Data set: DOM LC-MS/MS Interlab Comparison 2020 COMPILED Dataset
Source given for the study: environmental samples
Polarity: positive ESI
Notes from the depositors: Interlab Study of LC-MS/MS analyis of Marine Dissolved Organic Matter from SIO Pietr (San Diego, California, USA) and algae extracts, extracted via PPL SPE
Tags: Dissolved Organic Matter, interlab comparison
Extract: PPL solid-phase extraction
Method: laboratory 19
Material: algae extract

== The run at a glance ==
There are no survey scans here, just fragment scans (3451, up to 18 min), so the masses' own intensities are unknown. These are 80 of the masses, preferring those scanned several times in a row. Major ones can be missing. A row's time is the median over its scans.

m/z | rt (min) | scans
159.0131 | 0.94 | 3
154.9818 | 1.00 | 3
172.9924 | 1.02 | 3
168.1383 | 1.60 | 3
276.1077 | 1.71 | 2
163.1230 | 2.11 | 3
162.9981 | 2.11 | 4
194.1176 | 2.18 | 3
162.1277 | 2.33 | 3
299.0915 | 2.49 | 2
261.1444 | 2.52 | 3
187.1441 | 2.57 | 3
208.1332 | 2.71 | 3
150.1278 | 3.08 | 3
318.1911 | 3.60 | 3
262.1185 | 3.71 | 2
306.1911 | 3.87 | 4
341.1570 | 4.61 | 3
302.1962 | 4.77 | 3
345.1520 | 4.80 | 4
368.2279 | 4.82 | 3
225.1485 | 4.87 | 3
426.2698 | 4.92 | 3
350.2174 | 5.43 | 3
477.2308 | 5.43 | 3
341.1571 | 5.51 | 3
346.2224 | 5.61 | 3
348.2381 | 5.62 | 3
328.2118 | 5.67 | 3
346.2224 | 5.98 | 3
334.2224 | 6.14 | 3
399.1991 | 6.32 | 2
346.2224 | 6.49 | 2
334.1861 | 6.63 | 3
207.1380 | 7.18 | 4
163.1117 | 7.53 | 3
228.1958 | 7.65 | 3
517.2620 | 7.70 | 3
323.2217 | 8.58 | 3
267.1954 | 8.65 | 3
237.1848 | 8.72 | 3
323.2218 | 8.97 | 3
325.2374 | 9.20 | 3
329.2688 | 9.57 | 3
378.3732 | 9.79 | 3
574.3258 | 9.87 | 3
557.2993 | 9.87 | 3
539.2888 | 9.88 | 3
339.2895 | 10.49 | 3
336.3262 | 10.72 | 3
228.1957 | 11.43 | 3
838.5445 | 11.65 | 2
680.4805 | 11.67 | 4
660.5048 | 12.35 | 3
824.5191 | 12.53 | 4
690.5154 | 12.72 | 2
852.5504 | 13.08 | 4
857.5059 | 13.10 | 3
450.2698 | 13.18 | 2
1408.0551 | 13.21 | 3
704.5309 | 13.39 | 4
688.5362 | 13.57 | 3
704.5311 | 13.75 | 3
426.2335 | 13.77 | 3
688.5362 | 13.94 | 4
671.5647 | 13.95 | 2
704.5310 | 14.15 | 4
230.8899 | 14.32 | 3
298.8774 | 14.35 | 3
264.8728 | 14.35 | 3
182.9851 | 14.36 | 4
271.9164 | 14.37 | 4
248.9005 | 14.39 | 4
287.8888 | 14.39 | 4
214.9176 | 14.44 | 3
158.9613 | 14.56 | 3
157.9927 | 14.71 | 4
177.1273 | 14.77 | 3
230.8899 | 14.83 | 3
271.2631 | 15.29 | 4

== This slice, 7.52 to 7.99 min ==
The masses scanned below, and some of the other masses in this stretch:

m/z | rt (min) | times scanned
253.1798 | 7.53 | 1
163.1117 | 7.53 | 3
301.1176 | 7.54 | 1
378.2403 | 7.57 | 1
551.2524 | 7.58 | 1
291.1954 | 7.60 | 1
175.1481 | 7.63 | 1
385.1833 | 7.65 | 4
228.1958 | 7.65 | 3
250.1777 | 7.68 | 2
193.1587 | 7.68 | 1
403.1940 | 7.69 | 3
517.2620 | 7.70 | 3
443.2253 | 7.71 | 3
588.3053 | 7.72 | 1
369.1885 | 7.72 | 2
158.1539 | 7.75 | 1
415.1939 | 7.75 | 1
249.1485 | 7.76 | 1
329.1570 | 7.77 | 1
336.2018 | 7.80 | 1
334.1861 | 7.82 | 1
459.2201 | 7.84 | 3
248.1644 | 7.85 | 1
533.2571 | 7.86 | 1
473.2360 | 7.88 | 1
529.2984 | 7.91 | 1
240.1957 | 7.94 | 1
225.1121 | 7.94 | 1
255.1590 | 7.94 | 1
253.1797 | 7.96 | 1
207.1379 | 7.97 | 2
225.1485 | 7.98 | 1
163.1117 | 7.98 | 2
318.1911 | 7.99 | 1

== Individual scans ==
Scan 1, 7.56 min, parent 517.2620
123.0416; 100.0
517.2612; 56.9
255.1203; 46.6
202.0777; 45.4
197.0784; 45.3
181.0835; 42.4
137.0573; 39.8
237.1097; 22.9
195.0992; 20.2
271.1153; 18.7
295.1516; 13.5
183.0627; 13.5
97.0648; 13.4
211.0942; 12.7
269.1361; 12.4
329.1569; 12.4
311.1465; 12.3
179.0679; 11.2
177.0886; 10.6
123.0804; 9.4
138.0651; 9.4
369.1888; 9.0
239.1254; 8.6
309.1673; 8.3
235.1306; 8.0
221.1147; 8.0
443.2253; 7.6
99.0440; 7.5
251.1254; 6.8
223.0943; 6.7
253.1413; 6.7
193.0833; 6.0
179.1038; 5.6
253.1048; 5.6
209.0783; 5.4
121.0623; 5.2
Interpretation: By mass alone: 99.0440 C5H7O2+, 97.0648 C6H9O+. Ranked ion formulas (unconfirmed): C23H42NaO11+, score 0.33.

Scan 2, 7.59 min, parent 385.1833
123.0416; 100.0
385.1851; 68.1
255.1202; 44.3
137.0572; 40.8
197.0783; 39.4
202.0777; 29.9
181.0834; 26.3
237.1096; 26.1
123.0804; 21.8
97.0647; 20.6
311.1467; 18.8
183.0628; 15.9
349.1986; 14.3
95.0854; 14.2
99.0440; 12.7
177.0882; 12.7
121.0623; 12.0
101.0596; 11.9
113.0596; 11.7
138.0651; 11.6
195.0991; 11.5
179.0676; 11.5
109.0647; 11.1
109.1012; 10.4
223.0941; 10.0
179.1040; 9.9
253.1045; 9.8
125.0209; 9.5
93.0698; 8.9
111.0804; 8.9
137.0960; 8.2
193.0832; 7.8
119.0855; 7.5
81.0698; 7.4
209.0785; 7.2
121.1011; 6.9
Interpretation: Best ion formula, uncertain: C17H30NaO8+.
Peaks: 81.0698 C6H9+; 93.0698 C7H9+; 95.0854 C7H11+; 97.0647 C6H9O+; 99.0440 C5H7O2+; 101.0596 C5H9O2+; 109.0647 C7H9O+; 109.1012 C8H13+; 111.0804 C7H11O+; 113.0596 C6H9O2+; 119.0855 C9H11+; 121.0623 C6H10NaO+; 123.0416 C5H8NaO2+; 125.0209 C4H6NaO3+; 137.0572 C6H10NaO2+; 177.0882 C9H14NaO2+; 179.0676 C8H12NaO3+; 179.1040 C9H16NaO2+; 181.0834 C8H14NaO3+; 183.0628 C7H12NaO4+; 193.0832 C9H14NaO3+ (C8H16O5 lost); 195.0991 C9H16NaO3+ (C8H14O5 lost); 197.0783 C8H14NaO4+ (C9H16O4 lost); 209.0785 C9H14NaO4+ (C8H16O4 lost); 223.0941 C10H16NaO4+ (C7H14O4 lost); 237.1096 C11H18NaO4+ (C6H12O4 lost); 253.1045 C11H18NaO5+ (C6H12O3 lost); 255.1202 C11H20NaO5+ (C6H10O3 lost); 311.1467 C14H24NaO6+ (C3H6O2 lost); 385.1851 C17H30NaO8+ (precursor)

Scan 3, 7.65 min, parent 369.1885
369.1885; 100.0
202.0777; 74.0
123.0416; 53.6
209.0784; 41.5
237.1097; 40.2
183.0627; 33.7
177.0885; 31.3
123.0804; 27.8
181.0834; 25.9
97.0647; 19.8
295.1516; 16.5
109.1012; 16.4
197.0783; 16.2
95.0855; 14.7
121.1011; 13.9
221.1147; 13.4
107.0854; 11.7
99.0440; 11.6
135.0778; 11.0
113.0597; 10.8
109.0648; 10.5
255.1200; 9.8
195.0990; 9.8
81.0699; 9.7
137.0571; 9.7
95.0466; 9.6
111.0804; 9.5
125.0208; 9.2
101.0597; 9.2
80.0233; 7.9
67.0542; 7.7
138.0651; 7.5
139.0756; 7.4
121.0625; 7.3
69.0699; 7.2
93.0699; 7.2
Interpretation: Ion C17H30NaO7+, likely [M+Na]+ of C17H30O7; structure open. A better scan would help confirm this.
Peaks: 67.0542 C5H7+; 69.0699 C5H9+; 81.0699 C6H9+; 93.0699 C7H9+; 95.0466 C4H8NaO+; 95.0855 C7H11+; 97.0647 C6H9O+; 99.0440 C5H7O2+; 101.0597 C5H9O2+; 107.0854 C8H11+; 109.0648 C7H9O+; 109.1012 C8H13+; 111.0804 C7H11O+; 113.0597 C6H9O2+; 121.0625 C6H10NaO+; 123.0416 C5H8NaO2+; 125.0208 C4H6NaO3+; 135.0778 C7H12NaO+; 137.0571 C6H10NaO2+; 139.0756 C8H11O2+; 177.0885 C9H14NaO2+ (C8H16O5 lost); 181.0834 C8H14NaO3+ (C9H16O4 lost); 183.0627 C7H12NaO4+ (C10H18O3 lost); 195.0990 C9H16NaO3+ (C8H14O4 lost); 197.0783 C8H14NaO4+ (C9H16O3 lost); 209.0784 C9H14NaO4+ (C8H16O3 lost); 221.1147 C11H18NaO3+ (C6H12O4 lost); 237.1097 C11H18NaO4+ (C6H12O3 lost); 255.1200 C11H20NaO5+ (C6H10O2 lost); 295.1516 C14H24NaO5+ (C3H6O2 lost); 369.1885 C17H30NaO7+ (precursor)

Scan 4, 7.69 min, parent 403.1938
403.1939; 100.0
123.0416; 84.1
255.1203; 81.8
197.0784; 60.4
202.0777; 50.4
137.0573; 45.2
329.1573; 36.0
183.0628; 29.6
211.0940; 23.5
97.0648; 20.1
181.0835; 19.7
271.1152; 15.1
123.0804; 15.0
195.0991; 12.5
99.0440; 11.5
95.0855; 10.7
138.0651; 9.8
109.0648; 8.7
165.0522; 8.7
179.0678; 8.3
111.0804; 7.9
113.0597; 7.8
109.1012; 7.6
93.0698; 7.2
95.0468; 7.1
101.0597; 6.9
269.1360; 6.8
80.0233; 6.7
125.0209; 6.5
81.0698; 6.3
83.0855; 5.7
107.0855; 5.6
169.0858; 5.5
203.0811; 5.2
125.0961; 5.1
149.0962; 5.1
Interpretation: Best ion formula, uncertain: C17H32NaO9+.
Peaks: 81.0698 C6H9+; 83.0855 C6H11+; 93.0698 C7H9+; 95.0468 C4H8NaO+; 95.0855 C7H11+; 97.0648 C6H9O+; 99.0440 C5H7O2+; 101.0597 C5H9O2+; 107.0855 C8H11+; 109.0648 C7H9O+; 109.1012 C8H13+; 111.0804 C7H11O+; 113.0597 C6H9O2+; 123.0416 C5H8NaO2+; 125.0209 C4H6NaO3+; 137.0573 C6H10NaO2+; 149.0962 C10H13O+; 165.0522 C7H10NaO3+; 169.0858 C9H13O3+; 179.0678 C8H12NaO3+; 181.0835 C8H14NaO3+; 183.0628 C7H12NaO4+; 195.0991 C9H16NaO3+; 197.0784 C8H14NaO4+; 211.0940 C9H16NaO4+ (C8H16O5 lost); 255.1203 C11H20NaO5+ (C6H12O4 lost); 269.1360 C12H22NaO5+ (C5H10O4 lost); 271.1152 C11H20NaO6+ (C6H12O3 lost); 329.1573 C14H26NaO7+ (C3H6O2 lost); 403.1939 C17H32NaO9+ (precursor)

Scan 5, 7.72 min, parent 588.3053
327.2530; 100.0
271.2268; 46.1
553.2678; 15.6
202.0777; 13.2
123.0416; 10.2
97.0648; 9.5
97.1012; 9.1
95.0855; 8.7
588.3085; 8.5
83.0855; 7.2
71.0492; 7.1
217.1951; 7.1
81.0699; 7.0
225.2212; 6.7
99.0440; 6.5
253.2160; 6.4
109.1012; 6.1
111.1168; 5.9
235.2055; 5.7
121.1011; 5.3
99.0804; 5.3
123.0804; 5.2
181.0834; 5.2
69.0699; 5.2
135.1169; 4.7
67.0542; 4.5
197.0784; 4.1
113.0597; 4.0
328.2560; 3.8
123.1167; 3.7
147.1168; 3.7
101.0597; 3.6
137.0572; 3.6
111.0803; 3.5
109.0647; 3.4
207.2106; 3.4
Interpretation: Best ion formula, uncertain: C25H50NO12S+. This ion alone may not settle the call.
Peaks: 67.0542 C5H7+; 69.0699 C5H9+; 71.0492 C4H7O+; 81.0699 C6H9+; 83.0855 C6H11+; 95.0855 C7H11+; 97.0648 C6H9O+; 97.1012 C7H13+; 99.0440 C5H7O2+; 99.0804 C6H11O+; 109.1012 C8H13+; 111.1168 C8H15+; 135.1169 C10H15+; 217.1951 C16H25+; 225.2212 C15H29O+; 235.2055 C16H27O+; 253.2160 C16H29O2+; 271.2268 C16H31O3+; 327.2530 C19H35O4+; 553.2678 C25H45O11S+ (H2O + NH3 lost); 588.3085 C25H50NO12S+ (precursor)

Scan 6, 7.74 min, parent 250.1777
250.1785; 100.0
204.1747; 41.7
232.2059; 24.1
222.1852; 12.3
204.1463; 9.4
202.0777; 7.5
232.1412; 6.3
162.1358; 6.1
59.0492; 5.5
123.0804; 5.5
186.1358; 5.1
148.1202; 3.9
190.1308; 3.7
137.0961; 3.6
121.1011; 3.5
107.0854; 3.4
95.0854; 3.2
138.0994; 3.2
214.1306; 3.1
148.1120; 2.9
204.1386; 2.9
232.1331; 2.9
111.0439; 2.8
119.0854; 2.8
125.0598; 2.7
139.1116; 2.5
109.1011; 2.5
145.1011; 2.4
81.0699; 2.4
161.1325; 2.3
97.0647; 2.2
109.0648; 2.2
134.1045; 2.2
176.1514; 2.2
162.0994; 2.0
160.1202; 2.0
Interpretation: The ion is C13H25NNaO2+. This ion alone may not settle the call.

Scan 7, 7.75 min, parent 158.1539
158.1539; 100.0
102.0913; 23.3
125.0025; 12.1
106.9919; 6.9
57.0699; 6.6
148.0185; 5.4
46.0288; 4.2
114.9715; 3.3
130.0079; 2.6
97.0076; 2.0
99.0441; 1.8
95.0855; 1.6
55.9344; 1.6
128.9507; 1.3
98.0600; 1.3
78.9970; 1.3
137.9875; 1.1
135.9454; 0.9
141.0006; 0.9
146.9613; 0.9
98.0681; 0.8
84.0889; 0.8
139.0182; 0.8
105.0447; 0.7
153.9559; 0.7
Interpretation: The ion is C9H20NO+. A better scan would help confirm this.
Peaks: 46.0288 CH4NO+ (C8H16 lost); 57.0699 C4H9+ (C5H11NO lost); 95.0855 C7H11+; 102.0913 C5H12NO+ (C4H8 lost); 158.1539 C9H20NO+ (precursor)

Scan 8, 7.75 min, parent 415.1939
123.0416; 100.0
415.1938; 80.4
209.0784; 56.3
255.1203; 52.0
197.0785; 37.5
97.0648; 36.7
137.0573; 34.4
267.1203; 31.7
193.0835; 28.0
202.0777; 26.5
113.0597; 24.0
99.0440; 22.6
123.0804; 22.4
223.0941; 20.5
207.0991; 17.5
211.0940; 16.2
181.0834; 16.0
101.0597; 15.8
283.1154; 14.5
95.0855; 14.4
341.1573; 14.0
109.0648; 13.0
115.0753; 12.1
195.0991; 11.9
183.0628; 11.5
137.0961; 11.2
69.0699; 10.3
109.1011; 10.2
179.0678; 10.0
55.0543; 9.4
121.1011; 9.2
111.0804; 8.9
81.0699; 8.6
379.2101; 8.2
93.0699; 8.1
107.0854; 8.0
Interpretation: Ion C18H32NaO9+, likely [M+Na]+ of C18H32O9; structure open.
Peaks: 55.0543 C4H7+; 69.0699 C5H9+; 81.0699 C6H9+; 93.0699 C7H9+; 95.0855 C7H11+; 97.0648 C6H9O+; 99.0440 C5H7O2+; 101.0597 C5H9O2+; 107.0854 C8H11+; 109.0648 C7H9O+; 109.1011 C8H13+; 111.0804 C7H11O+; 113.0597 C6H9O2+; 115.0753 C6H11O2+; 123.0416 C5H8NaO2+; 137.0573 C6H10NaO2+; 179.0678 C8H12NaO3+; 181.0834 C8H14NaO3+; 183.0628 C7H12NaO4+; 193.0835 C9H14NaO3+; 195.0991 C9H16NaO3+; 197.0785 C8H14NaO4+; 207.0991 C10H16NaO3+; 209.0784 C9H14NaO4+; 211.0940 C9H16NaO4+; 223.0941 C10H16NaO4+ (C8H16O5 lost); 255.1203 C11H20NaO5+ (C7H12O4 lost); 267.1203 C12H20NaO5+ (C6H12O4 lost); 283.1154 C12H20NaO6+ (C6H12O3 lost); 341.1573 C15H26NaO7+ (C3H6O2 lost); 415.1938 C18H32NaO9+ (precursor)

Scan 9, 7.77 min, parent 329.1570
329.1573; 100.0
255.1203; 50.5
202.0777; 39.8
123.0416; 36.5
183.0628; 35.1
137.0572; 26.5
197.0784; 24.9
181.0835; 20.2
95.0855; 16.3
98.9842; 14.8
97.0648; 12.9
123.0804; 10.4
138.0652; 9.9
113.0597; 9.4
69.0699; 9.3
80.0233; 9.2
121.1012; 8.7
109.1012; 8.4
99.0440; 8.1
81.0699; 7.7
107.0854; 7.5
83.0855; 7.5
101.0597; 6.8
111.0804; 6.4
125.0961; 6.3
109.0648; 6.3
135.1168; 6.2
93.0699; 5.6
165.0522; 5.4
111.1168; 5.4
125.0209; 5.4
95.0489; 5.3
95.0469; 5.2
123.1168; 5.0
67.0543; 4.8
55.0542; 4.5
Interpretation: Ion C14H26NaO7+, likely [M+Na]+ of C14H26O7; structure open.
Peaks: 55.0542 C4H7+; 67.0543 C5H7+; 69.0699 C5H9+; 81.0699 C6H9+; 83.0855 C6H11+; 93.0699 C7H9+; 95.0469 C4H8NaO+; 95.0489 C6H7O+; 95.0855 C7H11+; 97.0648 C6H9O+; 99.0440 C5H7O2+; 101.0597 C5H9O2+; 107.0854 C8H11+; 109.0648 C7H9O+; 109.1012 C8H13+; 111.0804 C7H11O+; 111.1168 C8H15+; 113.0597 C6H9O2+; 123.0416 C5H8NaO2+; 125.0209 C4H6NaO3+; 135.1168 C10H15+; 137.0572 C6H10NaO2+ (C8H16O5 lost); 165.0522 C7H10NaO3+ (C7H16O4 lost); 181.0835 C8H14NaO3+ (C6H12O4 lost); 183.0628 C7H12NaO4+ (C7H14O3 lost); 197.0784 C8H14NaO4+ (C6H12O3 lost); 255.1203 C11H20NaO5+ (C3H6O2 lost); 329.1573 C14H26NaO7+ (precursor)

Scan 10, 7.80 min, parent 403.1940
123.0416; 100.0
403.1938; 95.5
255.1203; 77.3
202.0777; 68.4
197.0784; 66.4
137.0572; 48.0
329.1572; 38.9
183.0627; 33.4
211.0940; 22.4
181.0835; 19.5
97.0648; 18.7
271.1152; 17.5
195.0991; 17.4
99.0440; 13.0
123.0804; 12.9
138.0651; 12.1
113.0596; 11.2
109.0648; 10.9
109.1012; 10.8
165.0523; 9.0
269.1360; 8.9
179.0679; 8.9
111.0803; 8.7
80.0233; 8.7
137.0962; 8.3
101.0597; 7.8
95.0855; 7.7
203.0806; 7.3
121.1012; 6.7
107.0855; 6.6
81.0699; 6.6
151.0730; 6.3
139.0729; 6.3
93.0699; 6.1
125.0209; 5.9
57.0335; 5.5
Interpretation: Best ion formula, uncertain: C17H32NaO9+.
Peaks: 57.0335 C3H5O+; 81.0699 C6H9+; 93.0699 C7H9+; 95.0855 C7H11+; 97.0648 C6H9O+; 99.0440 C5H7O2+; 101.0597 C5H9O2+; 107.0855 C8H11+; 109.0648 C7H9O+; 109.1012 C8H13+; 111.0803 C7H11O+; 113.0596 C6H9O2+; 123.0416 C5H8NaO2+; 125.0209 C4H6NaO3+; 137.0572 C6H10NaO2+; 139.0729 C6H12NaO2+; 151.0730 C7H12NaO2+; 165.0523 C7H10NaO3+; 179.0679 C8H12NaO3+; 181.0835 C8H14NaO3+; 183.0627 C7H12NaO4+; 195.0991 C9H16NaO3+; 197.0784 C8H14NaO4+; 211.0940 C9H16NaO4+ (C8H16O5 lost); 255.1203 C11H20NaO5+ (C6H12O4 lost); 269.1360 C12H22NaO5+ (C5H10O4 lost); 271.1152 C11H20NaO6+ (C6H12O3 lost); 329.1572 C14H26NaO7+ (C3H6O2 lost); 403.1938 C17H32NaO9+ (precursor)

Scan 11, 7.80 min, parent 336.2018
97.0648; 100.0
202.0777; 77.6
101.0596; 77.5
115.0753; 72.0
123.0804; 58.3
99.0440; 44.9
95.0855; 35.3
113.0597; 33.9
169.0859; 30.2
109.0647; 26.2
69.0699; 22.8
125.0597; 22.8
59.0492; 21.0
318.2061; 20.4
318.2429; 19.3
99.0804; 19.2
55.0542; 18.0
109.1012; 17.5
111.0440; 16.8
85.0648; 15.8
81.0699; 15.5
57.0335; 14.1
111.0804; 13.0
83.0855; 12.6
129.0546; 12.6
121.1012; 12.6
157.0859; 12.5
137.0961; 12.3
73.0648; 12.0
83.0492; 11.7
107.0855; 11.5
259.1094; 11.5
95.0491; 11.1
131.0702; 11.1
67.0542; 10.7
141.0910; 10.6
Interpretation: Ion C15H30NO7+, likely [M+NH4]+ of C15H26O7; structure open.
Peaks: 55.0542 C4H7+; 57.0335 C3H5O+; 59.0492 C3H7O+; 67.0542 C5H7+; 69.0699 C5H9+; 73.0648 C4H9O+; 81.0699 C6H9+; 83.0492 C5H7O+; 83.0855 C6H11+; 85.0648 C5H9O+; 95.0491 C6H7O+; 95.0855 C7H11+; 97.0648 C6H9O+; 99.0440 C5H7O2+; 99.0804 C6H11O+; 101.0596 C5H9O2+; 107.0855 C8H11+; 109.0647 C7H9O+; 109.1012 C8H13+; 111.0440 C6H7O2+; 111.0804 C7H11O+; 113.0597 C6H9O2+; 115.0753 C6H11O2+; 125.0597 C7H9O2+; 129.0546 C6H9O3+; 131.0702 C6H11O3+; 141.0910 C8H13O2+ (C7H17NO5 lost); 157.0859 C8H13O3+ (C7H17NO4 lost); 169.0859 C9H13O3+

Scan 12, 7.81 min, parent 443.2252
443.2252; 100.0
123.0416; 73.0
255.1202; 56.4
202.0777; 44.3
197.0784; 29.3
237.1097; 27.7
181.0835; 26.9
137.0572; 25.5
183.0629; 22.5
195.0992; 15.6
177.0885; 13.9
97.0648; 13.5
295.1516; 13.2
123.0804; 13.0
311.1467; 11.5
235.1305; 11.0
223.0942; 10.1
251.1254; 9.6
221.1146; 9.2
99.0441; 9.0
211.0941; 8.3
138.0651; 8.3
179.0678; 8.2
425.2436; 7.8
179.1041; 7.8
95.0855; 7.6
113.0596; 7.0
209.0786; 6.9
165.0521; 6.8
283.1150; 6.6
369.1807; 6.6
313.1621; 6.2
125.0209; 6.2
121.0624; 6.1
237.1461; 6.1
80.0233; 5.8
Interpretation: Ion C20H36NaO9+, likely [M+Na]+ of C20H36O9; structure open.
Peaks: 95.0855 C7H11+; 97.0648 C6H9O+; 99.0441 C5H7O2+; 113.0596 C6H9O2+; 121.0624 C6H10NaO+; 123.0416 C5H8NaO2+; 125.0209 C4H6NaO3+; 137.0572 C6H10NaO2+; 165.0521 C7H10NaO3+; 177.0885 C9H14NaO2+; 179.0678 C8H12NaO3+; 179.1041 C9H16NaO2+; 181.0835 C8H14NaO3+; 183.0629 C7H12NaO4+; 195.0992 C9H16NaO3+; 197.0784 C8H14NaO4+; 209.0786 C9H14NaO4+; 211.0941 C9H16NaO4+; 221.1146 C11H18NaO3+; 223.0942 C10H16NaO4+; 235.1305 C12H20NaO3+; 237.1097 C11H18NaO4+; 237.1461 C12H22NaO3+; 251.1254 C12H20NaO4+ (C8H16O5 lost); 255.1202 C11H20NaO5+ (C9H16O4 lost); 283.1150 C12H20NaO6+ (C8H16O3 lost); 295.1516 C14H24NaO5+ (C6H12O4 lost); 311.1467 C14H24NaO6+ (C6H12O3 lost); 313.1621 C14H26NaO6+ (C6H10O3 lost); 443.2252 C20H36NaO9+ (precursor)

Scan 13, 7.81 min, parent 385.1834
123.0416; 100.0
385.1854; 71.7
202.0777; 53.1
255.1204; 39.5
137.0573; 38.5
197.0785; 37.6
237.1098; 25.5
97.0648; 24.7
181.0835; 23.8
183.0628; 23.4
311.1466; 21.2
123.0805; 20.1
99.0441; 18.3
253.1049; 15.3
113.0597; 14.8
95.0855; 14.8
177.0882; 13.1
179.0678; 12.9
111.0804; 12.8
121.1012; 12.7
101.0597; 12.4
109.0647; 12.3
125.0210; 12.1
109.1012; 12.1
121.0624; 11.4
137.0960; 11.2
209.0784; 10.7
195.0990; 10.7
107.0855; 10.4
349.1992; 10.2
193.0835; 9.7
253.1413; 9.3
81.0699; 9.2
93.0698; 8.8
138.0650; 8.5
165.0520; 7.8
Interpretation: Best ion formula, uncertain: C17H30NaO8+.
Peaks: 81.0699 C6H9+; 93.0698 C7H9+; 95.0855 C7H11+; 97.0648 C6H9O+; 99.0441 C5H7O2+; 101.0597 C5H9O2+; 107.0855 C8H11+; 109.0647 C7H9O+; 109.1012 C8H13+; 111.0804 C7H11O+; 113.0597 C6H9O2+; 121.0624 C6H10NaO+; 123.0416 C5H8NaO2+; 125.0210 C4H6NaO3+; 137.0573 C6H10NaO2+; 165.0520 C7H10NaO3+; 177.0882 C9H14NaO2+; 179.0678 C8H12NaO3+; 181.0835 C8H14NaO3+; 183.0628 C7H12NaO4+; 193.0835 C9H14NaO3+ (C8H16O5 lost); 195.0990 C9H16NaO3+ (C8H14O5 lost); 197.0785 C8H14NaO4+ (C9H16O4 lost); 209.0784 C9H14NaO4+ (C8H16O4 lost); 237.1098 C11H18NaO4+ (C6H12O4 lost); 253.1049 C11H18NaO5+ (C6H12O3 lost); 253.1413 C12H22NaO4+ (C5H8O4 lost); 255.1204 C11H20NaO5+ (C6H10O3 lost); 311.1466 C14H24NaO6+ (C3H6O2 lost); 385.1854 C17H30NaO8+ (precursor)

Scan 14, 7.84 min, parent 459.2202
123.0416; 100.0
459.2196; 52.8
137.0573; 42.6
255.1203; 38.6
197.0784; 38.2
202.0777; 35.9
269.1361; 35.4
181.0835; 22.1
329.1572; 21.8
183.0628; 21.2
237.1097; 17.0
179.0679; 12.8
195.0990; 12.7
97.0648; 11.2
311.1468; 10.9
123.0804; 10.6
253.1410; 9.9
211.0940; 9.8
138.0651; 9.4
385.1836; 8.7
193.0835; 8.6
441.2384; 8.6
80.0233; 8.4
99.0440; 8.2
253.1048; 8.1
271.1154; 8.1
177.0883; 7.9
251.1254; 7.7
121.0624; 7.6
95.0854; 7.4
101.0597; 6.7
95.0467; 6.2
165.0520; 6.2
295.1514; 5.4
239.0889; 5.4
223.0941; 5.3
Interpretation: Ion C20H36NaO10+, likely [M+Na]+ of C20H36O10; structure open.
Peaks: 95.0467 C4H8NaO+; 95.0854 C7H11+; 97.0648 C6H9O+; 99.0440 C5H7O2+; 101.0597 C5H9O2+; 121.0624 C6H10NaO+; 123.0416 C5H8NaO2+; 137.0573 C6H10NaO2+; 165.0520 C7H10NaO3+; 177.0883 C9H14NaO2+; 179.0679 C8H12NaO3+; 181.0835 C8H14NaO3+; 183.0628 C7H12NaO4+; 193.0835 C9H14NaO3+; 195.0990 C9H16NaO3+; 197.0784 C8H14NaO4+; 211.0940 C9H16NaO4+; 223.0941 C10H16NaO4+; 237.1097 C11H18NaO4+; 239.0889 C10H16NaO5+; 251.1254 C12H20NaO4+; 253.1048 C11H18NaO5+; 253.1410 C12H22NaO4+; 255.1203 C11H20NaO5+; 269.1361 C12H22NaO5+ (C8H14O5 lost); 271.1154 C11H20NaO6+ (C9H16O4 lost); 295.1514 C14H24NaO5+ (C6H12O5 lost); 311.1468 C14H24NaO6+ (C6H12O4 lost); 329.1572 C14H26NaO7+ (C6H10O3 lost); 385.1836 C17H30NaO8+ (C3H6O2 lost); 459.2196 C20H36NaO10+ (precursor)

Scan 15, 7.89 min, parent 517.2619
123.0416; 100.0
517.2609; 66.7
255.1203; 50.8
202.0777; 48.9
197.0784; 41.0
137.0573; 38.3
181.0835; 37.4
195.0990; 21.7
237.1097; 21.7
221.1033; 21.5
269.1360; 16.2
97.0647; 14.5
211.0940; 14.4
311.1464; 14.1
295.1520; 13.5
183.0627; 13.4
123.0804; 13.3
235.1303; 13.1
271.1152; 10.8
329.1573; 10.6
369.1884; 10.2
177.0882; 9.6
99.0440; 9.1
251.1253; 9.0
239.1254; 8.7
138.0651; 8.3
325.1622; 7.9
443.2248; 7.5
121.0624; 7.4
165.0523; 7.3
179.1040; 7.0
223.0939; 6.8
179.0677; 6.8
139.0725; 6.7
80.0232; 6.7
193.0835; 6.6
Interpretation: By mass alone: 99.0440 C5H7O2+, 97.0647 C6H9O+. Ranked ion formulas (unconfirmed): C23H42NaO11+, score 0.17.

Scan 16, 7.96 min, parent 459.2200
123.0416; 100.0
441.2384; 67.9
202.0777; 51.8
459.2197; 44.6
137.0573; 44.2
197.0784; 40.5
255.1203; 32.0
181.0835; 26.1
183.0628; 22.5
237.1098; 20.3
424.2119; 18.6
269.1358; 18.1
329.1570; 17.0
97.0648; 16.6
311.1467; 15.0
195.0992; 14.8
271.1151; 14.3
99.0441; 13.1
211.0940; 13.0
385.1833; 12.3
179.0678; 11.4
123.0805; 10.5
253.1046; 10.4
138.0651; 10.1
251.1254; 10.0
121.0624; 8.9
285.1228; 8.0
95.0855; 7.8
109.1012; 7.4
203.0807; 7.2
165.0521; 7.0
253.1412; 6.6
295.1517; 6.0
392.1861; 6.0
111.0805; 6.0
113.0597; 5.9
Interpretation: Ion C20H36NaO10+, likely [M+Na]+ of C20H36O10; structure open.
Peaks: 95.0855 C7H11+; 97.0648 C6H9O+; 99.0441 C5H7O2+; 109.1012 C8H13+; 111.0805 C7H11O+; 113.0597 C6H9O2+; 121.0624 C6H10NaO+; 123.0416 C5H8NaO2+; 137.0573 C6H10NaO2+; 165.0521 C7H10NaO3+; 179.0678 C8H12NaO3+; 181.0835 C8H14NaO3+; 183.0628 C7H12NaO4+; 195.0992 C9H16NaO3+; 197.0784 C8H14NaO4+; 211.0940 C9H16NaO4+; 237.1098 C11H18NaO4+; 251.1254 C12H20NaO4+; 253.1046 C11H18NaO5+; 253.1412 C12H22NaO4+; 255.1203 C11H20NaO5+; 269.1358 C12H22NaO5+ (C8H14O5 lost); 271.1151 C11H20NaO6+ (C9H16O4 lost); 295.1517 C14H24NaO5+ (C6H12O5 lost); 311.1467 C14H24NaO6+ (C6H12O4 lost); 329.1570 C14H26NaO7+ (C6H10O3 lost); 385.1833 C17H30NaO8+ (C3H6O2 lost); 459.2197 C20H36NaO10+ (precursor)

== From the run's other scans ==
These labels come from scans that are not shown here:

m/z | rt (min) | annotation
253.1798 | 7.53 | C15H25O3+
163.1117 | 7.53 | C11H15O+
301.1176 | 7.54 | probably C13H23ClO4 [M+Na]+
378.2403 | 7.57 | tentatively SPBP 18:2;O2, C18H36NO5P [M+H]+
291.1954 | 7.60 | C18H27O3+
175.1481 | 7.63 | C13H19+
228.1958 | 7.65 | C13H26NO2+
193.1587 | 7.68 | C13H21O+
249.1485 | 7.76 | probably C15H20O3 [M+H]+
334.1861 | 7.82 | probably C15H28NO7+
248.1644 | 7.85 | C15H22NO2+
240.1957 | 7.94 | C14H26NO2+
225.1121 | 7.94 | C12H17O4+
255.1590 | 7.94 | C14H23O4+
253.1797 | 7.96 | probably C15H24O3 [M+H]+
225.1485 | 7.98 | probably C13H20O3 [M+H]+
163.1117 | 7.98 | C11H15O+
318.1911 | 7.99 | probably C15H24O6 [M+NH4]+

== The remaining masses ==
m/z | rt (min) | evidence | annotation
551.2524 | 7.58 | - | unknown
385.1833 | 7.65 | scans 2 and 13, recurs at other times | tentatively C17H30NaO8+ (perhaps background, or a peak's tail)
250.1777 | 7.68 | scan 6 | probably C13H25NNaO2+
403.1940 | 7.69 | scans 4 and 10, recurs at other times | tentatively C17H32NaO9+ (perhaps background, or a peak's tail)
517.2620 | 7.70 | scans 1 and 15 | unknown
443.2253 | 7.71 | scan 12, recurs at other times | probably C20H36O9 [M+Na]+ (perhaps background, or a peak's tail)
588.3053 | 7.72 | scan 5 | tentatively C25H50NO12S+
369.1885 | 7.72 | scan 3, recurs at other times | probably C17H30O7 [M+Na]+ (perhaps background, or a peak's tail)
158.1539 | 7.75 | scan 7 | probably C9H20NO+
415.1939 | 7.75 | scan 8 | probably C18H32O9 [M+Na]+
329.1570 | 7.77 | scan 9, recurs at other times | probably C14H26O7 [M+Na]+ (perhaps background, or a peak's tail)
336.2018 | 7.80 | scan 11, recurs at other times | probably C15H26O7 [M+NH4]+ (perhaps background, or a peak's tail)
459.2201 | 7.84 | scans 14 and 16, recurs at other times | probably C20H36O10 [M+Na]+ (perhaps background, or a peak's tail)
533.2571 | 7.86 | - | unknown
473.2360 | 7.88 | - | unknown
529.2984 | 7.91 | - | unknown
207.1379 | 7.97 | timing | probably [M+H-H2O]+ of the molecule that gives 225.1485 (C13H20O3)

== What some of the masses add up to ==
- At 7.98 min, 2 masses probably come from one molecule, C13H20O3: 225.1485 [M+H]+ and 207.1379 [M+H-H2O]+.